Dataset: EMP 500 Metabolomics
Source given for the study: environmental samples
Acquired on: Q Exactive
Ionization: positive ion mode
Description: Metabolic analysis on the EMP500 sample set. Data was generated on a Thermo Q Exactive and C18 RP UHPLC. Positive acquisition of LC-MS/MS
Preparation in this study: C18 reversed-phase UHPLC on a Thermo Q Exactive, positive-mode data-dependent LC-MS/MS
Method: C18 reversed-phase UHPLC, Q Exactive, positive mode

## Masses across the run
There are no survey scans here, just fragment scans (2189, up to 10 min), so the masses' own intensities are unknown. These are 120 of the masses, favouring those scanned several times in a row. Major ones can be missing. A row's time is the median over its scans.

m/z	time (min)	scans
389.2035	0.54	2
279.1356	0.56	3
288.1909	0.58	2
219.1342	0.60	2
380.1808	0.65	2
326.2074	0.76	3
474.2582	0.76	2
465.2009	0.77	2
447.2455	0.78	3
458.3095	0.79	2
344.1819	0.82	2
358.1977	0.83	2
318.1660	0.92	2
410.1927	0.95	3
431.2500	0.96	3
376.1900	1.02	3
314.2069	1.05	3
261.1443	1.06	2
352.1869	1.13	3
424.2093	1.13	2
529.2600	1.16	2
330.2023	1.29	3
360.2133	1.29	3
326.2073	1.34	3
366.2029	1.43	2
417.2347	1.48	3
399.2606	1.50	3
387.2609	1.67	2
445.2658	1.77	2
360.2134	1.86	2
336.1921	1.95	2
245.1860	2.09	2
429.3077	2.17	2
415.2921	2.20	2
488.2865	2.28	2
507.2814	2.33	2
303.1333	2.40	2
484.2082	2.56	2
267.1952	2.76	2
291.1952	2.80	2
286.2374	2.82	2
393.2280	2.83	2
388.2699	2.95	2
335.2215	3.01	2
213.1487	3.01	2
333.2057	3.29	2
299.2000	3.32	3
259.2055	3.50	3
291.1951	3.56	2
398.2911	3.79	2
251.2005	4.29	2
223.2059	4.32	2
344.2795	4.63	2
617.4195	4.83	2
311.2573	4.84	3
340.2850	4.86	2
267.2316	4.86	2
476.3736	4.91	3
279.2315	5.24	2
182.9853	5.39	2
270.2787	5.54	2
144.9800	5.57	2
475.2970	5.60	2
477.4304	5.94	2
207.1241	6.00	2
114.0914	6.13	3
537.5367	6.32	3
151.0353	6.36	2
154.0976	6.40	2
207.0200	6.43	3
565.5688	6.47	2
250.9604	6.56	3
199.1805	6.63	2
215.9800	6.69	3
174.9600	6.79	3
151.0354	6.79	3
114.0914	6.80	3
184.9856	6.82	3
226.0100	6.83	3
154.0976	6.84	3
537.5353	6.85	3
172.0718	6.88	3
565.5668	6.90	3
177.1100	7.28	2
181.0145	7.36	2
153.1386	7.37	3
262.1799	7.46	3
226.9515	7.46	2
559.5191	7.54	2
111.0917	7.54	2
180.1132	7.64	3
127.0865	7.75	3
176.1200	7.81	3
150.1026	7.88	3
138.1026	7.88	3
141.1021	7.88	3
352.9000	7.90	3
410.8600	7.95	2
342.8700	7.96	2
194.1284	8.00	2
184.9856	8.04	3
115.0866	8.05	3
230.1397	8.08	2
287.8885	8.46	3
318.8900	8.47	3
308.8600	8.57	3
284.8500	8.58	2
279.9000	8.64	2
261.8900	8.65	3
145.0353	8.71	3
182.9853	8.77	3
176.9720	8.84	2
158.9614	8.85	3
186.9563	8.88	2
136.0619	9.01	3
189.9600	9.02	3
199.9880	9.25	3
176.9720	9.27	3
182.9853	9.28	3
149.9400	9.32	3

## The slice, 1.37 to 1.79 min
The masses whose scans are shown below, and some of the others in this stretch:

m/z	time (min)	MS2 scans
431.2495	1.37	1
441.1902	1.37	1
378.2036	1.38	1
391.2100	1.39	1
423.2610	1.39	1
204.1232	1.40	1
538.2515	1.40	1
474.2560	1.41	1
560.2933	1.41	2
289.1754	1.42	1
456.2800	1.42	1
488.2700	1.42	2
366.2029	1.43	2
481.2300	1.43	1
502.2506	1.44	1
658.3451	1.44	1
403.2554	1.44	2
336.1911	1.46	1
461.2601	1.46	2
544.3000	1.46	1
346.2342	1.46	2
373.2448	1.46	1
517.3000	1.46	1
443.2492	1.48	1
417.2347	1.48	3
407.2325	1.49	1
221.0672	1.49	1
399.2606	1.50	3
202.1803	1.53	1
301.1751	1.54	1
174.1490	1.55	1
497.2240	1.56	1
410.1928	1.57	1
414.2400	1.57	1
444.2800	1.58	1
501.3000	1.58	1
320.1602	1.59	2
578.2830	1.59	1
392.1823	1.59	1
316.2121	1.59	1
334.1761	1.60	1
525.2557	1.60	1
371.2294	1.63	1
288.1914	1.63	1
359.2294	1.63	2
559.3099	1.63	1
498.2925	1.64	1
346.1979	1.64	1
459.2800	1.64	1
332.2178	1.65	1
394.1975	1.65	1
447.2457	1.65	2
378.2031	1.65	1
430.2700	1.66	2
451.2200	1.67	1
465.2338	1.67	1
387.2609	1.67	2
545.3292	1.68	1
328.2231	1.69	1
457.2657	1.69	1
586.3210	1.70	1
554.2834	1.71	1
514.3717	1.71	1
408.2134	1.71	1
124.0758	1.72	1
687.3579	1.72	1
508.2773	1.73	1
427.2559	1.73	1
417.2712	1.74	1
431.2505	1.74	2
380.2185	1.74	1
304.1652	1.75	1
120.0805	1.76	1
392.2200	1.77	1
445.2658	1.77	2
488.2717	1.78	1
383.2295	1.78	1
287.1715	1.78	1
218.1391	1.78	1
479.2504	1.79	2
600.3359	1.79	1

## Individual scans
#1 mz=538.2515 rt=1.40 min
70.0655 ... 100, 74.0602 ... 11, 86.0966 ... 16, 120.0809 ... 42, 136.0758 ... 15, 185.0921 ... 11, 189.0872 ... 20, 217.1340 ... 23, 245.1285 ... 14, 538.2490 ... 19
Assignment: Ion formula probably C24H36N5O9+. (p = 0.57).
Assigned peaks: m/z 538.2490 C24H36N5O9+ (precursor); m/z 245.1285 C14H17N2O2+; m/z 217.1340 C13H17N2O+; m/z 189.0872 C7H13N2O4+; m/z 185.0921 C8H13N2O3+; m/z 136.0758 C8H10NO+; m/z 120.0809 C8H10N+; m/z 86.0966 C5H12N+; m/z 74.0602 C3H8NO+; m/z 70.0655 C4H8N+

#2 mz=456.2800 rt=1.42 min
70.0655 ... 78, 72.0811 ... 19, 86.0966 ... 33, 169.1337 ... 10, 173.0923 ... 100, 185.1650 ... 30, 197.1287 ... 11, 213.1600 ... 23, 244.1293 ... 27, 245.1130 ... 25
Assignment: Ion formula probably C21H38N5O6+. (p = 0.65).
Assigned peaks: m/z 245.1130 C10H17N2O5+; m/z 244.1293 C10H18N3O4+; m/z 213.1600 C11H21N2O2+; m/z 197.1287 C10H17N2O2+; m/z 185.1650 C10H21N2O+; m/z 173.0923 C7H13N2O3+; m/z 169.1337 C9H17N2O+; m/z 86.0966 C5H12N+; m/z 72.0811 C4H10N+; m/z 70.0655 C4H8N+

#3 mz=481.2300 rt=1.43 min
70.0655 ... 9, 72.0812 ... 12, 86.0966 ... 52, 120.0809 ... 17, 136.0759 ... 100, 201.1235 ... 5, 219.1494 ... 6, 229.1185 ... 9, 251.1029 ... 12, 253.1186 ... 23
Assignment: C22H33N4O8+; most likely C22H32N4O8 as [M+H]+. No structure assigned. (p = 0.95). Likely class: Polypeptides.
Structure candidates for C22H32N4O8 [M+H]+, most likely first: 0.09 CC(C)CC(NC(=O)C(N)CC(=O)O)C(=O)NC(Cc1ccc(O)cc1)C(=O)NC(C)C(=O)O (in silico); 0.04 CCC(C)C(NC(=O)C(N)CC(=O)O)C(=O)NC(Cc1ccc(O)cc1)C(=O)NC(C)C(=O)O (in silico); 0.87 something else
Assigned peaks: m/z 253.1186 C12H17N2O4+; m/z 251.1029 C12H15N2O4+; m/z 229.1185 C10H17N2O4+; m/z 219.1494 C13H19N2O+; m/z 201.1235 C9H17N2O3+; m/z 136.0759 C8H10NO+; m/z 120.0809 C8H10N+; m/z 86.0966 C5H12N+; m/z 72.0812 C4H10N+; m/z 70.0655 C4H8N+

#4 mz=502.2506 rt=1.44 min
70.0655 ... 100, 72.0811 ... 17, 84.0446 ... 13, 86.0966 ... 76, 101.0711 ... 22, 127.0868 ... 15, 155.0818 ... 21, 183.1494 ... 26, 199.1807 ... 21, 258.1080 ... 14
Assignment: Ion formula probably C21H36N5O9+. (p = 0.59).
Assigned peaks: m/z 258.1080 C10H16N3O5+; m/z 199.1807 C11H23N2O+; m/z 183.1494 C10H19N2O+; m/z 155.0818 C7H11N2O2+; m/z 127.0868 C6H11N2O+; m/z 101.0711 C4H9N2O+; m/z 86.0966 C5H12N+; m/z 84.0446 C4H6NO+; m/z 72.0811 C4H10N+; m/z 70.0655 C4H8N+

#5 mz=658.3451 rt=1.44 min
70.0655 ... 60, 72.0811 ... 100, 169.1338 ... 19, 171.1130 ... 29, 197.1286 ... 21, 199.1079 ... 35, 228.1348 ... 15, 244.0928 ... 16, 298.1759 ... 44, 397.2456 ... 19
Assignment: Small ions: 72.0811 C4H10N+, 70.0655 C4H8N+. No formula scored well. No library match.

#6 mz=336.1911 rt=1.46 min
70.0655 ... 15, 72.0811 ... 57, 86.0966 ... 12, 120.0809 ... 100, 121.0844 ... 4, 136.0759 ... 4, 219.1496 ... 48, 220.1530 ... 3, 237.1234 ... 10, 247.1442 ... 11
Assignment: C17H26N3O4+; most likely C17H25N3O4 as [M+H]+. No structure assigned. (p = 0.99).
Structure candidates for C17H25N3O4 [M+H]+, most likely first: 0.45 Phe-Val-Ala, CC(NC(=O)C(NC(=O)C(N)Cc1ccccc1)C(C)C)C(=O)O; 0.08 Phe-Ala-Val, CC(NC(=O)C(N)Cc1ccccc1)C(=O)NC(C(=O)O)C(C)C; 0.47 something else
Assigned peaks: m/z 247.1442 C14H19N2O2+ (C3H7NO2 lost); m/z 237.1234 C12H17N2O3+ (C5H9NO lost); m/z 219.1496 C13H19N2O+; m/z 120.0809 C8H10N+; m/z 86.0966 C5H12N+; m/z 72.0811 C4H10N+; m/z 70.0655 C4H8N+

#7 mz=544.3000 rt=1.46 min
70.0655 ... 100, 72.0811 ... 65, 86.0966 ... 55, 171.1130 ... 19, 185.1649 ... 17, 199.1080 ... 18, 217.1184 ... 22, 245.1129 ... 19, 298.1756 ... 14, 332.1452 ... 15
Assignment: C24H42N5O9+; most likely C24H41N5O9 as [M+H]+. No structure assigned. (p = 0.77).
Assigned peaks: m/z 332.1452 C13H22N3O7+; m/z 298.1756 C14H24N3O4+; m/z 245.1129 C10H17N2O5+; m/z 217.1184 C9H17N2O4+; m/z 199.1080 C9H15N2O3+; m/z 185.1649 C10H21N2O+; m/z 171.1130 C8H15N2O2+; m/z 86.0966 C5H12N+; m/z 72.0811 C4H10N+; m/z 70.0655 C4H8N+

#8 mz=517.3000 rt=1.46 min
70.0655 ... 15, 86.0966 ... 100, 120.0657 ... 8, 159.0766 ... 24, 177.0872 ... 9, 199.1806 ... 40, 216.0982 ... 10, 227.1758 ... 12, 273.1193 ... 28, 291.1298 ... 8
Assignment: Small ions: 159.0766 C6H11N2O3+, 120.0657 C4H10NO3+, 86.0966 C5H12N+, 70.0655 C4H8N+. Ranked ion formulas (unconfirmed): C27H41N4O6+, score 0.09. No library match.

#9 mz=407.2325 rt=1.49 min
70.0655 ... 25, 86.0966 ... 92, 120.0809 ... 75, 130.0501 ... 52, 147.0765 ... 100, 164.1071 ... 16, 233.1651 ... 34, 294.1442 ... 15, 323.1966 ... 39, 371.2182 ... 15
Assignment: Small ions: 147.0765 C5H11N2O3+, 130.0501 C5H8NO3+, 120.0809 C8H10N+, 86.0966 C5H12N+, 70.0655 C4H8N+. No formula scored well. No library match.

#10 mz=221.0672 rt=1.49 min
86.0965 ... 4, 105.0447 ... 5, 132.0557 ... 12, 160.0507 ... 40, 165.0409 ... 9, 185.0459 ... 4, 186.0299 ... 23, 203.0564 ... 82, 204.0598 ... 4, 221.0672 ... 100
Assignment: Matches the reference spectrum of 6-propionylpteridine-2,4(1H,3H)-dione. Formula C9H8N4O3, ion [M+H]+, structure CCC(=O)c1cnc2[nH]c(=O)[nH]c(=O)c2n1. Belongs to Organoheterocyclic compounds / Pteridines and derivatives.
Assigned peaks: m/z 221.0672 C9H9N4O3+ (precursor); m/z 203.0564 C9H7N4O2+ (H2O lost); m/z 185.0459 C9H5N4O+ (2 H2O lost); m/z 165.0409 C6H5N4O2+ (C3H4O lost); m/z 160.0507 C8H6N3O+ (CH3NO2 lost); m/z 132.0557 C7H6N3+ (C2H3NO3 lost); m/z 105.0447 C6H5N2+

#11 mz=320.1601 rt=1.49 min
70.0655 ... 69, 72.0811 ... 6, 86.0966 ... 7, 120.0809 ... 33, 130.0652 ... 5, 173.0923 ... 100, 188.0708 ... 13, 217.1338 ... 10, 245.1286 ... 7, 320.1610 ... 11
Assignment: [M+H]+ of C16H21N3O4; a weak lead is Phe-Pro-Gly, NC(Cc1ccccc1)C(=O)N1CCCC1C(=O)NCC(=O)O or something close to it. (p = 0.69). Likely class: Carboxylic acids and derivatives.
Assigned peaks: m/z 320.1610 C16H22N3O4+ (precursor); m/z 245.1286 C14H17N2O2+ (C2H5NO2 lost); m/z 217.1338 C13H17N2O+; m/z 188.0708 C11H10NO2+; m/z 173.0923 C7H13N2O3+; m/z 130.0652 C9H8N+; m/z 120.0809 C8H10N+; m/z 86.0966 C5H12N+; m/z 72.0811 C4H10N+; m/z 70.0655 C4H8N+

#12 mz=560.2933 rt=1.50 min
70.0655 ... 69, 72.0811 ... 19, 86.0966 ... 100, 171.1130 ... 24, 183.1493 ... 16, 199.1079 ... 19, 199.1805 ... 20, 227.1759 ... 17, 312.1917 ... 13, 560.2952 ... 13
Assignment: C24H42N5O10+; most likely C24H41N5O10 as [M+H]+. No structure assigned. (p = 0.97). Likely class: Polypeptides.
Assigned peaks: m/z 560.2952 C24H42N5O10+ (precursor); m/z 312.1917 C15H26N3O4+; m/z 227.1759 C12H23N2O2+; m/z 199.1805 C11H23N2O+; m/z 199.1079 C9H15N2O3+; m/z 183.1493 C10H19N2O+; m/z 171.1130 C8H15N2O2+; m/z 86.0966 C5H12N+; m/z 72.0811 C4H10N+; m/z 70.0655 C4H8N+

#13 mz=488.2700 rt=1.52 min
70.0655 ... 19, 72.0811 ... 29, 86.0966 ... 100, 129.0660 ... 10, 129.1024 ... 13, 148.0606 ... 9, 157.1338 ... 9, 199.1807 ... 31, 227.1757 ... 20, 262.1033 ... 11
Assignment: C21H38N5O8+; most likely C21H37N5O8 as [M+H]+. No structure assigned. (p = 0.89).
Assigned peaks: m/z 262.1033 C9H16N3O6+; m/z 227.1757 C12H23N2O2+; m/z 199.1807 C11H23N2O+; m/z 157.1338 C8H17N2O+; m/z 148.0606 C5H10NO4+; m/z 129.1024 C6H13N2O+; m/z 129.0660 C5H9N2O2+; m/z 86.0966 C5H12N+; m/z 72.0811 C4H10N+; m/z 70.0655 C4H8N+

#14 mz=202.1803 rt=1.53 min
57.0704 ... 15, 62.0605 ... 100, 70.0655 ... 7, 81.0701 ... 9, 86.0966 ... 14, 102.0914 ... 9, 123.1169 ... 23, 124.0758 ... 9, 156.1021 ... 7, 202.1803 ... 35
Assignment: [M+H]+ of C11H23NO2, probably 4-Hydroxy-1-(2-hydroxyethyl)-2,2,6,6-tetramethylpiperidine, CC1(C)CC(O)CC(C)(C)N1CCO. (p = 0.83).
Structure candidates for C11H23NO2 [M+H]+, most likely first: 0.83 4-Hydroxy-1-(2-hydroxyethyl)-2,2,6,6-tetramethylpiperidine, CC1(C)CC(O)CC(C)(C)N1CCO; 0.17 something else
Assigned peaks: m/z 202.1803 C11H24NO2+ (precursor); m/z 123.1169 C9H15+; m/z 102.0914 C5H12NO+; m/z 86.0966 C5H12N+; m/z 81.0701 C6H9+; m/z 70.0655 C4H8N+; m/z 62.0605 C2H8NO+; m/z 57.0704 C4H9+

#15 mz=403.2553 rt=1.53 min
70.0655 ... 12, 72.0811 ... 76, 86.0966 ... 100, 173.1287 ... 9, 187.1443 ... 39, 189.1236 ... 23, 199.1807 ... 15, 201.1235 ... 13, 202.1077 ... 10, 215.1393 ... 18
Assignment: C18H35N4O6+; most likely C18H34N4O6 as [M+H]+. No structure assigned. (p = 0.89).
Assigned peaks: m/z 215.1393 C10H19N2O3+; m/z 202.1077 C9H16NO4+; m/z 201.1235 C9H17N2O3+; m/z 199.1807 C11H23N2O+; m/z 189.1236 C8H17N2O3+; m/z 187.1443 C9H19N2O2+; m/z 173.1287 C8H17N2O2+; m/z 86.0966 C5H12N+; m/z 72.0811 C4H10N+; m/z 70.0655 C4H8N+

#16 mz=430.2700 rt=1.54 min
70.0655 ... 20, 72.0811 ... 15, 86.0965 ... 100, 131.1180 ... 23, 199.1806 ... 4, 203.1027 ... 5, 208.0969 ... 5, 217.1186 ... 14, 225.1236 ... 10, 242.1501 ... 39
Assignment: Small ions: 86.0965 C5H12N+, 72.0811 C4H10N+, 70.0655 C4H8N+. Ranked ion formulas (unconfirmed): C24H36N3O4+, score 0.17. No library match.

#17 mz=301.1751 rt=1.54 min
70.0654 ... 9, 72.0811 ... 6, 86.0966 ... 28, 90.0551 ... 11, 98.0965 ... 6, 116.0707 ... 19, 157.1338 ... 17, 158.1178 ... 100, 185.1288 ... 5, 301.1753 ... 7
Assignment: C14H25N2O5+; most likely C14H24N2O5 as [M+H]+. No structure assigned. (p = 0.96). Likely class: Carboxylic acids and derivatives.
Assigned peaks: m/z 301.1753 C14H25N2O5+ (precursor); m/z 185.1288 C9H17N2O2+; m/z 158.1178 C8H16NO2+; m/z 157.1338 C8H17N2O+; m/z 116.0707 C5H10NO2+; m/z 98.0965 C6H12N+; m/z 90.0551 C3H8NO2+; m/z 86.0966 C5H12N+; m/z 72.0811 C4H10N+; m/z 70.0654 C4H8N+

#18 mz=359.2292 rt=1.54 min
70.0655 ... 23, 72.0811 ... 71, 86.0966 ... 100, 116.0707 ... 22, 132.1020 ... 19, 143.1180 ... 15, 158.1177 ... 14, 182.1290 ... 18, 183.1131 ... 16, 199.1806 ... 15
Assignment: [M+H]+ of C16H30N4O5; a weak lead is Gln-Val-Leu, CC(C)CC(NC(=O)C(NC(=O)C(N)CCC(N)=O)C(C)C)C(=O)O or something close to it. (p = 0.51).
Structure candidates for C16H30N4O5 [M+H]+, most likely first: 0.33 Gln-Val-Leu, CC(C)CC(NC(=O)C(NC(=O)C(N)CCC(N)=O)C(C)C)C(=O)O; 0.12 Gln-Val-Ile, CCC(C)C(NC(=O)C(NC(=O)C(N)CCC(N)=O)C(C)C)C(=O)O; 0.55 something else
Assigned peaks: m/z 199.1806 C11H23N2O+; m/z 183.1131 C9H15N2O2+; m/z 182.1290 C9H16N3O+; m/z 158.1177 C8H16NO2+; m/z 143.1180 C7H15N2O+; m/z 132.1020 C6H14NO2+; m/z 116.0707 C5H10NO2+; m/z 86.0966 C5H12N+; m/z 72.0811 C4H10N+; m/z 70.0655 C4H8N+

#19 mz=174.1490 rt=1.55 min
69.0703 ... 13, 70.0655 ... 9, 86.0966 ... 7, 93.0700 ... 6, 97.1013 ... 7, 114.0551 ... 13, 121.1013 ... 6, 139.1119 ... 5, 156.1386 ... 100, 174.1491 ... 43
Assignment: Tentatively 9-aminononanoic acid, NCCCCCCCCC(=O)O (C9H19NO2, [M+H]+). (p = 0.65).
Structure candidates for C9H19NO2 [M+H]+, most likely first: 0.65 9-aminononanoic acid, NCCCCCCCCC(=O)O; 0.35 something else
Assigned peaks: m/z 174.1491 C9H20NO2+ (precursor); m/z 156.1386 C9H18NO+ (H2O lost); m/z 139.1119 C9H15O+ (H2O + NH3 lost); m/z 121.1013 C9H13+ (2 H2O + NH3 lost); m/z 97.1013 C7H13+ (C2H7NO2 lost); m/z 93.0700 C7H9+; m/z 86.0966 C5H12N+ (C4H8O2 lost); m/z 70.0655 C4H8N+; m/z 69.0703 C5H9+

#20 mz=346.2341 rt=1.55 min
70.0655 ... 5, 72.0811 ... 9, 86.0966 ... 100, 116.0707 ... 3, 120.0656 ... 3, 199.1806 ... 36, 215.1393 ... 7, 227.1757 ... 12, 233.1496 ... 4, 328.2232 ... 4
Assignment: [M+H]+ of C16H31N3O5; a weak lead is Leu-Leu-Thr, CC(C)CC(N)C(=O)NC(CC(C)C)C(=O)NC(C(=O)O)C(C)O or something close to it. (p = 0.51). Likely class: Polypeptides.
Assigned peaks: m/z 328.2232 C16H30N3O4+ (H2O lost); m/z 227.1757 C12H23N2O2+; m/z 215.1393 C10H19N2O3+; m/z 199.1806 C11H23N2O+; m/z 86.0966 C5H12N+; m/z 72.0811 C4H10N+; m/z 70.0655 C4H8N+

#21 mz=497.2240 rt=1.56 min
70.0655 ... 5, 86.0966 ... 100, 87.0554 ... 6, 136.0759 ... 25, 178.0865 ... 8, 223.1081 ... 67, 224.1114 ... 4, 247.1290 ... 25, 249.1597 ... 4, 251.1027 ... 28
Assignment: Ion formula C22H33N4O9+; adduct and structure open. (p = 1.00). Likely class: Polypeptides.
Assigned peaks: m/z 251.1027 C12H15N2O4+; m/z 247.1290 C10H19N2O5+; m/z 223.1081 C11H15N2O3+; m/z 178.0865 C10H12NO2+; m/z 136.0759 C8H10NO+; m/z 87.0554 C3H7N2O+; m/z 86.0966 C5H12N+; m/z 70.0655 C4H8N+

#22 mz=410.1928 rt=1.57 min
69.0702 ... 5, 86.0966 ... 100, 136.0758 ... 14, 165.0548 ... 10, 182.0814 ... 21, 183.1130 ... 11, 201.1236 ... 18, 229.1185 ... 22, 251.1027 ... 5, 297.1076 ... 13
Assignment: [M+H]+ of C19H27N3O7; a weak lead is Ile-Asp-Tyr, CCC(C)C(N)C(=O)NC(CC(=O)O)C(=O)NC(Cc1ccc(O)cc1)C(=O)O or something close to it. (p = 0.52). Likely class: Polypeptides.
Structure candidates for C19H27N3O7 [M+H]+, most likely first: 0.37 Ile-Asp-Tyr, CCC(C)C(N)C(=O)NC(CC(=O)O)C(=O)NC(Cc1ccc(O)cc1)C(=O)O; 0.08 Leu-Asp-Tyr, CC(C)CC(N)C(=O)NC(CC(=O)O)C(=O)NC(Cc1ccc(O)cc1)C(=O)O; 0.55 something else
Assigned peaks: m/z 297.1076 C13H17N2O6+; m/z 251.1027 C12H15N2O4+; m/z 229.1185 C10H17N2O4+; m/z 201.1236 C9H17N2O3+; m/z 183.1130 C9H15N2O2+; m/z 182.0814 C9H12NO3+; m/z 165.0548 C9H9O3+; m/z 136.0758 C8H10NO+; m/z 86.0966 C5H12N+; m/z 69.0702 C5H9+

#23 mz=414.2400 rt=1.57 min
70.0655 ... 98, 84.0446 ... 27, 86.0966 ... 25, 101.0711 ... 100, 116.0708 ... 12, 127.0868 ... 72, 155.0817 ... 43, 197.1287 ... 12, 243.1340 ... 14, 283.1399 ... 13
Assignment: Small ions: 116.0708 C5H10NO2+, 101.0711 C4H9N2O+, 86.0966 C5H12N+, 84.0446 C4H6NO+, 70.0655 C4H8N+. Ranked ion formulas (unconfirmed): C23H32N3O4+, score 0.34; C20H36N3O4S+, score 0.12. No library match.

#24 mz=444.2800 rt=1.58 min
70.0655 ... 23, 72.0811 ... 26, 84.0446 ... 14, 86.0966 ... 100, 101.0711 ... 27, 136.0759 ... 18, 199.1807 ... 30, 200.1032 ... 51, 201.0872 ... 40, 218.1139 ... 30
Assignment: C20H38N5O6+; most likely C20H37N5O6 as [M+H]+. No structure assigned. (p = 0.96).
Assigned peaks: m/z 218.1139 C8H16N3O4+; m/z 201.0872 C8H13N2O4+; m/z 200.1032 C8H14N3O3+; m/z 199.1807 C11H23N2O+; m/z 136.0759 C8H10NO+; m/z 101.0711 C4H9N2O+; m/z 86.0966 C5H12N+; m/z 84.0446 C4H6NO+; m/z 72.0811 C4H10N+; m/z 70.0655 C4H8N+

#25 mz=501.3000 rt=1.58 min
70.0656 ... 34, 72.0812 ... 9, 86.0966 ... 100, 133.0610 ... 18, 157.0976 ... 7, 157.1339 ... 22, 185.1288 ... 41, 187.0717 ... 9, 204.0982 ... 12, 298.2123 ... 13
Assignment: Small ions: 86.0966 C5H12N+, 72.0812 C4H10N+, 70.0656 C4H8N+. Ranked ion formulas (unconfirmed): C25H45N2O6S+, score 0.08. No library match.

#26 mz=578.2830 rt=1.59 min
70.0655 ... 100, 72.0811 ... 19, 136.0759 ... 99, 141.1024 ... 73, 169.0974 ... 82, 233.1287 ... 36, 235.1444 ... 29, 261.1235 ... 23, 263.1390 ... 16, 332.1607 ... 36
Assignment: Ion formula probably C27H40N5O9+. (p = 0.61). Likely class: Polypeptides.
Assigned peaks: m/z 332.1607 C17H22N3O4+; m/z 263.1390 C14H19N2O3+; m/z 261.1235 C14H17N2O3+; m/z 235.1444 C13H19N2O2+; m/z 233.1287 C13H17N2O2+; m/z 169.0974 C8H13N2O2+; m/z 141.1024 C7H13N2O+; m/z 136.0759 C8H10NO+; m/z 72.0811 C4H10N+; m/z 70.0655 C4H8N+

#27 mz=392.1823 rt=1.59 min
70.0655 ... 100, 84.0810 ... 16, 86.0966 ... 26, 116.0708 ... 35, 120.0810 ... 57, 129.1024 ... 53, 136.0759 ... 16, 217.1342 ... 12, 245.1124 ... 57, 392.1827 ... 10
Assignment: C19H26N3O6+; most likely C19H25N3O6 as [M+H]+. No structure assigned. (p = 0.75).
Structure candidates for C19H25N3O6 [M+H]+, most likely first: 0.09 Pro-Phe-Glu, O=C(O)CCC(NC(=O)C(Cc1ccccc1)NC(=O)C1CCCN1)C(=O)O; 0.09 Pro-Glu-Phe, O=C(O)CCC(NC(=O)C1CCCN1)C(=O)NC(Cc1ccccc1)C(=O)O; 0.03 COC(=O)C(CC(=O)O)NC(=O)C1CCCN1C(=O)C(N)Cc1ccccc1 (in silico); 0.79 something else
Assigned peaks: m/z 392.1827 C19H26N3O6+ (precursor); m/z 245.1124 C10H17N2O5+; m/z 217.1342 C13H17N2O+; m/z 136.0759 C8H10NO+; m/z 129.1024 C6H13N2O+; m/z 120.0810 C8H10N+; m/z 116.0708 C5H10NO2+; m/z 86.0966 C5H12N+; m/z 84.0810 C5H10N+; m/z 70.0655 C4H8N+

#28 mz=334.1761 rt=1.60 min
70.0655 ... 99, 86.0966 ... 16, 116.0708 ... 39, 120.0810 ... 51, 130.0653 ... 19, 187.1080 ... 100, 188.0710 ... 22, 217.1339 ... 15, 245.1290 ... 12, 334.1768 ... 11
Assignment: Ion formula probably C17H24N3O4+. (p = 0.66).
Assigned peaks: m/z 334.1768 C17H24N3O4+ (precursor); m/z 245.1290 C14H17N2O2+ (C3H7NO2 lost); m/z 217.1339 C13H17N2O+; m/z 188.0710 C11H10NO2+; m/z 187.1080 C8H15N2O3+; m/z 130.0653 C9H8N+; m/z 120.0810 C8H10N+; m/z 116.0708 C5H10NO2+; m/z 86.0966 C5H12N+; m/z 70.0655 C4H8N+

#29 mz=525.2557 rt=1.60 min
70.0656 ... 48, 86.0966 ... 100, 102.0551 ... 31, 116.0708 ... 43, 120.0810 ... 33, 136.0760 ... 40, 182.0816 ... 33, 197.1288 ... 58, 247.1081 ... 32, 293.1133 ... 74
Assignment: Ion formula probably C24H37N4O9+. (p = 0.64).
Assigned peaks: m/z 293.1133 C14H17N2O5+; m/z 247.1081 C13H15N2O3+; m/z 197.1288 C10H17N2O2+; m/z 182.0816 C9H12NO3+; m/z 136.0760 C8H10NO+; m/z 120.0810 C8H10N+; m/z 116.0708 C5H10NO2+; m/z 102.0551 C4H8NO2+; m/z 86.0966 C5H12N+; m/z 70.0656 C4H8N+

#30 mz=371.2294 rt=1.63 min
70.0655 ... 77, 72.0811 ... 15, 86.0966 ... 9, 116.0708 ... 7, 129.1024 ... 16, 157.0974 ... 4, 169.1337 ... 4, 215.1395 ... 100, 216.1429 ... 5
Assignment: C17H31N4O5+; most likely C17H30N4O5 as [M+H]+. No structure assigned. (p = 1.00). Likely class: Polypeptides.
Structure candidates for C17H30N4O5 [M+H]+, most likely first: 0.21 CC(C)C(NC(=O)C1CCCN1C(=O)C(NC(=O)CN)C(C)C)C(=O)O (in silico); 0.79 something else
Assigned peaks: m/z 215.1395 C10H19N2O3+; m/z 129.1024 C6H13N2O+; m/z 116.0708 C5H10NO2+; m/z 86.0966 C5H12N+; m/z 72.0811 C4H10N+; m/z 70.0655 C4H8N+

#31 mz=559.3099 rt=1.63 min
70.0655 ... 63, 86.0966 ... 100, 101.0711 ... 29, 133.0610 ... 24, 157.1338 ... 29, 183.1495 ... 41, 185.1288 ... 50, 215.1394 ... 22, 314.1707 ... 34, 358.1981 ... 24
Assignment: Ion formula probably C24H43N6O9+. This scan alone may not settle the call. (p = 0.71).
Assigned peaks: m/z 358.1981 C16H28N3O6+; m/z 314.1707 C14H24N3O5+; m/z 215.1394 C10H19N2O3+; m/z 185.1288 C9H17N2O2+; m/z 183.1495 C10H19N2O+; m/z 157.1338 C8H17N2O+; m/z 133.0610 C4H9N2O3+; m/z 101.0711 C4H9N2O+; m/z 86.0966 C5H12N+; m/z 70.0655 C4H8N+

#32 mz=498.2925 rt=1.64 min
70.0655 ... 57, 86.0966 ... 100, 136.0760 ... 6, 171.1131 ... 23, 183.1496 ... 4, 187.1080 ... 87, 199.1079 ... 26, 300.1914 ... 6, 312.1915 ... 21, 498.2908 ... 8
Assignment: C23H40N5O7+; most likely C23H39N5O7 as [M+H]+. No structure assigned. (p = 0.93). Likely class: Polypeptides.
Assigned peaks: m/z 498.2908 C23H40N5O7+ (precursor); m/z 312.1915 C15H26N3O4+; m/z 300.1914 C14H26N3O4+; m/z 199.1079 C9H15N2O3+; m/z 187.1080 C8H15N2O3+; m/z 183.1496 C10H19N2O+; m/z 171.1131 C8H15N2O2+; m/z 136.0760 C8H10NO+; m/z 86.0966 C5H12N+; m/z 70.0655 C4H8N+

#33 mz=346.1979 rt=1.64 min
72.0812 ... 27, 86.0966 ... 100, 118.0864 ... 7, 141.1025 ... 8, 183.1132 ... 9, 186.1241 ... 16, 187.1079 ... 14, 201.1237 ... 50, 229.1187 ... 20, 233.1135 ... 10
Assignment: [M+H]+ of C15H27N3O6; a weak lead is Asp-Leu-Val, CC(C)CC(NC(=O)C(N)CC(=O)O)C(=O)NC(C(=O)O)C(C)C or something close to it. (p = 0.52).
Structure candidates for C15H27N3O6 [M+H]+, most likely first: 0.08 Asp-Leu-Val, CC(C)CC(NC(=O)C(N)CC(=O)O)C(=O)NC(C(=O)O)C(C)C; 0.07 Asp-Ile-Val, CCC(C)C(NC(=O)C(N)CC(=O)O)C(=O)NC(C(=O)O)C(C)C; 0.85 something else
Assigned peaks: m/z 233.1135 C9H17N2O5+; m/z 229.1187 C10H17N2O4+; m/z 201.1237 C9H17N2O3+; m/z 187.1079 C8H15N2O3+; m/z 186.1241 C8H16N3O2+; m/z 183.1132 C9H15N2O2+; m/z 141.1025 C7H13N2O+; m/z 118.0864 C5H12NO2+; m/z 86.0966 C5H12N+; m/z 72.0812 C4H10N+

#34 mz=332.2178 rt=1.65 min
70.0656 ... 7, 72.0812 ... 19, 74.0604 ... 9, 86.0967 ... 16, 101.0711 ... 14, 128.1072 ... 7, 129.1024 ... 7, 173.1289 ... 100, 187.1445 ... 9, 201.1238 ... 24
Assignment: C15H30N3O5+; most likely C15H29N3O5 as [M+H]+. No structure assigned. (p = 0.97).
Structure candidates for C15H29N3O5 [M+H]+, most likely first: 0.20 Thr-Val-Leu, CC(C)CC(NC(=O)C(NC(=O)C(N)C(C)O)C(C)C)C(=O)O; 0.14 Thr-Val-Ile, CCC(C)C(NC(=O)C(NC(=O)C(N)C(C)O)C(C)C)C(=O)O; 0.66 something else
Assigned peaks: m/z 201.1238 C9H17N2O3+; m/z 187.1445 C9H19N2O2+; m/z 173.1289 C8H17N2O2+; m/z 129.1024 C6H13N2O+; m/z 128.1072 C7H14NO+; m/z 101.0711 C4H9N2O+; m/z 86.0967 C5H12N+; m/z 74.0604 C3H8NO+; m/z 72.0812 C4H10N+; m/z 70.0656 C4H8N+

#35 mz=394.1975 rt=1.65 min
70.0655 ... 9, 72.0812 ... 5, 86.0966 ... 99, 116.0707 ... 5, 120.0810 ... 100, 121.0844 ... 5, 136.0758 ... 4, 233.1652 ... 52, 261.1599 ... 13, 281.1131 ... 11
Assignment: [M+H]+ of C19H27N3O6; a weak lead is Ile-Phe-Asp, CCC(C)C(N)C(=O)NC(Cc1ccccc1)C(=O)NC(CC(=O)O)C(=O)O or something close to it. (p = 0.52). Likely class: Carboxylic acids and derivatives.
Assigned peaks: m/z 281.1131 C13H17N2O5+; m/z 261.1599 C15H21N2O2+; m/z 233.1652 C14H21N2O+; m/z 120.0810 C8H10N+; m/z 116.0707 C5H10NO2+; m/z 86.0966 C5H12N+; m/z 72.0812 C4H10N+; m/z 70.0655 C4H8N+

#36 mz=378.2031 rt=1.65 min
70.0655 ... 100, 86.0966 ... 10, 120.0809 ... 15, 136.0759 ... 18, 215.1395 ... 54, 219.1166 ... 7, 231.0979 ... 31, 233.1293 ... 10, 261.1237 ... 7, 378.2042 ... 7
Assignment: [M+H]+ of C19H27N3O5; a weak lead is Tyr-Pro-Val, CC(C)C(NC(=O)C1CCCN1C(=O)C(N)Cc1ccc(O)cc1)C(=O)O or something close to it. (p = 0.61).
Assigned peaks: m/z 378.2042 C19H28N3O5+ (precursor); m/z 261.1237 C14H17N2O3+; m/z 233.1293 C13H17N2O2+; m/z 231.0979 C9H15N2O5+; m/z 219.1166 C17H15+; m/z 215.1395 C10H19N2O3+; m/z 136.0759 C8H10NO+; m/z 120.0809 C8H10N+; m/z 86.0966 C5H12N+; m/z 70.0655 C4H8N+

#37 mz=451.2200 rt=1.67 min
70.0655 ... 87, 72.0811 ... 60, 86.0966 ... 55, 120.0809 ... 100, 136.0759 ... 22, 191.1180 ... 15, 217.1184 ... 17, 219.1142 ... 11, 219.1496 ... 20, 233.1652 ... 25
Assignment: Small ions: 120.0809 C8H10N+, 86.0966 C5H12N+, 72.0811 C4H10N+, 70.0655 C4H8N+. No formula scored well. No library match.

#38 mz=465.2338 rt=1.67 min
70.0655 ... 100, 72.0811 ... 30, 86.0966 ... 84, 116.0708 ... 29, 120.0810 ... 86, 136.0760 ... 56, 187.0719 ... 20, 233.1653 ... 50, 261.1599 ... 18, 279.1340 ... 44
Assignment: C22H33N4O7+; most likely C22H32N4O7 as [M+H]+. No structure assigned. (p = 0.93). Likely class: Polypeptides.
Assigned peaks: m/z 279.1340 C14H19N2O4+; m/z 261.1599 C15H21N2O2+; m/z 233.1653 C14H21N2O+; m/z 187.0719 C7H11N2O4+; m/z 136.0760 C8H10NO+; m/z 120.0810 C8H10N+; m/z 116.0708 C5H10NO2+; m/z 86.0966 C5H12N+; m/z 72.0811 C4H10N+; m/z 70.0655 C4H8N+

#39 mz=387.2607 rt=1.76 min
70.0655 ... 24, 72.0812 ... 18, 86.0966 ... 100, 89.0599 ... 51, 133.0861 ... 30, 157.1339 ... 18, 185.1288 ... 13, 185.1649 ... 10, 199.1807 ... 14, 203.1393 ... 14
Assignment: C18H35N4O5+; most likely C18H34N4O5 as [M+H]+. No structure assigned. This scan alone may not settle the call. (p = 0.80).
Assigned peaks: m/z 203.1393 C9H19N2O3+; m/z 199.1807 C11H23N2O+; m/z 185.1649 C10H21N2O+; m/z 185.1288 C9H17N2O2+; m/z 157.1339 C8H17N2O+; m/z 86.0966 C5H12N+; m/z 72.0812 C4H10N+; m/z 70.0655 C4H8N+

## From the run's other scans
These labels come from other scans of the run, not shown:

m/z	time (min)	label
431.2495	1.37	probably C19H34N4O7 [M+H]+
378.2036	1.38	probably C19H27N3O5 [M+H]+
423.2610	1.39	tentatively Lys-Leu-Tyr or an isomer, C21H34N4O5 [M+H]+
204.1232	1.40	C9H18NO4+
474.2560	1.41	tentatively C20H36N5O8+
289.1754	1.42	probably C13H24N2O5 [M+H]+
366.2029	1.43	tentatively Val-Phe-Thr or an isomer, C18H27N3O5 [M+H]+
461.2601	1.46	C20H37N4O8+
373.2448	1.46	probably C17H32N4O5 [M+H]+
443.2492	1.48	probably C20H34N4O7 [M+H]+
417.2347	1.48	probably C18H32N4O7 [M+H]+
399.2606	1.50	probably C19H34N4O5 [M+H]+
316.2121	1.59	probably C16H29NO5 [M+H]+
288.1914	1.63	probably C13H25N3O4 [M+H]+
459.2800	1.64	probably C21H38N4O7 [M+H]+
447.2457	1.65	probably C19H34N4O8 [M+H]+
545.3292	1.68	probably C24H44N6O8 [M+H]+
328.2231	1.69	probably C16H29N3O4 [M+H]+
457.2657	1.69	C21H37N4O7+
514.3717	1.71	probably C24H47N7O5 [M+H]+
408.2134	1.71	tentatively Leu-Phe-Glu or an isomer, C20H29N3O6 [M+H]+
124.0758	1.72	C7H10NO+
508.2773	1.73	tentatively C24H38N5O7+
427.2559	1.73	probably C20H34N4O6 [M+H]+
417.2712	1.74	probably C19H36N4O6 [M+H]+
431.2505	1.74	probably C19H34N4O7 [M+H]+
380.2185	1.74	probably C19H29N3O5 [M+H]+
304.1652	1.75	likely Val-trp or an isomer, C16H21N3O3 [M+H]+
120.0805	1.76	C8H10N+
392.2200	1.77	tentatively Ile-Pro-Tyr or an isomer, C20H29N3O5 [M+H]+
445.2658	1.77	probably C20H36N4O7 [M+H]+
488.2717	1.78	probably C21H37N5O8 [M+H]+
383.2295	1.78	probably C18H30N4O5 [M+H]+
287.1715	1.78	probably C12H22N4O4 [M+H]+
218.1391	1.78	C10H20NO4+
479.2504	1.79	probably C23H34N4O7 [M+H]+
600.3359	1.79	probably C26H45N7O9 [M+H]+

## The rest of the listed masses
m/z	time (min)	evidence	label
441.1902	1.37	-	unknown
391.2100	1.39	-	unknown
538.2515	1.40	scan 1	tentatively C24H36N5O9+
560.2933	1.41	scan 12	probably C24H41N5O10 [M+H]+
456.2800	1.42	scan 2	tentatively C21H38N5O6+
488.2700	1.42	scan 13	probably C21H37N5O8 [M+H]+
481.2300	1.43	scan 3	probably C22H32N4O8 [M+H]+
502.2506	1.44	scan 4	tentatively C21H36N5O9+
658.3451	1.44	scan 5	unknown
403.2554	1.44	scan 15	probably C18H34N4O6 [M+H]+
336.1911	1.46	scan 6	probably C17H25N3O4 [M+H]+
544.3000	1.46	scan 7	probably C24H41N5O9 [M+H]+
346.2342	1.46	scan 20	tentatively Leu-Leu-Thr or an isomer, C16H31N3O5 [M+H]+
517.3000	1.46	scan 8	unknown
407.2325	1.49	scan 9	unknown
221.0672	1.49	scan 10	putatively 6-propionylpteridine-2,4(1H,3H)-dione, C9H8N4O3 [M+H]+
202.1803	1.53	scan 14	likely 4-Hydroxy-1-(2-hydroxyethyl)-2,2,6,6-tetramethylpiperidine, C11H23NO2 [M+H]+, usually a lab contaminant
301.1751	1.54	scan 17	probably C14H24N2O5 [M+H]+
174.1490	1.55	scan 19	tentatively 9-aminononanoic acid, C9H19NO2 [M+H]+
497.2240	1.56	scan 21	C22H33N4O9+
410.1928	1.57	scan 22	tentatively Ile-Asp-Tyr or an isomer, C19H27N3O7 [M+H]+
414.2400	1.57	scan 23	unknown
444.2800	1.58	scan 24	probably C20H37N5O6 [M+H]+
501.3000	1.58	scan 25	unknown
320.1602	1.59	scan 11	tentatively Phe-Pro-Gly or an isomer, C16H21N3O4 [M+H]+
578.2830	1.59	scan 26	tentatively C27H40N5O9+
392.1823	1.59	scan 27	probably C19H25N3O6 [M+H]+
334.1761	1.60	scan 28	tentatively C17H24N3O4+
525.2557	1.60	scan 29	tentatively C24H37N4O9+
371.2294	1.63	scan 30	probably C17H30N4O5 [M+H]+
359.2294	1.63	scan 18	tentatively Gln-Val-Leu or an isomer, C16H30N4O5 [M+H]+
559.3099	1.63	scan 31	tentatively C24H43N6O9+
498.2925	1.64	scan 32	probably C23H39N5O7 [M+H]+
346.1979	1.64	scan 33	tentatively Asp-Leu-Val or an isomer, C15H27N3O6 [M+H]+
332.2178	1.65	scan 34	probably C15H29N3O5 [M+H]+
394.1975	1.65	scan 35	tentatively Ile-Phe-Asp or an isomer, C19H27N3O6 [M+H]+
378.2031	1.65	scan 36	tentatively Tyr-Pro-Val or an isomer, C19H27N3O5 [M+H]+
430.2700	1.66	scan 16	unknown
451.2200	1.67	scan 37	unknown
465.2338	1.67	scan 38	probably C22H32N4O7 [M+H]+
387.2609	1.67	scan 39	probably C18H34N4O5 [M+H]+
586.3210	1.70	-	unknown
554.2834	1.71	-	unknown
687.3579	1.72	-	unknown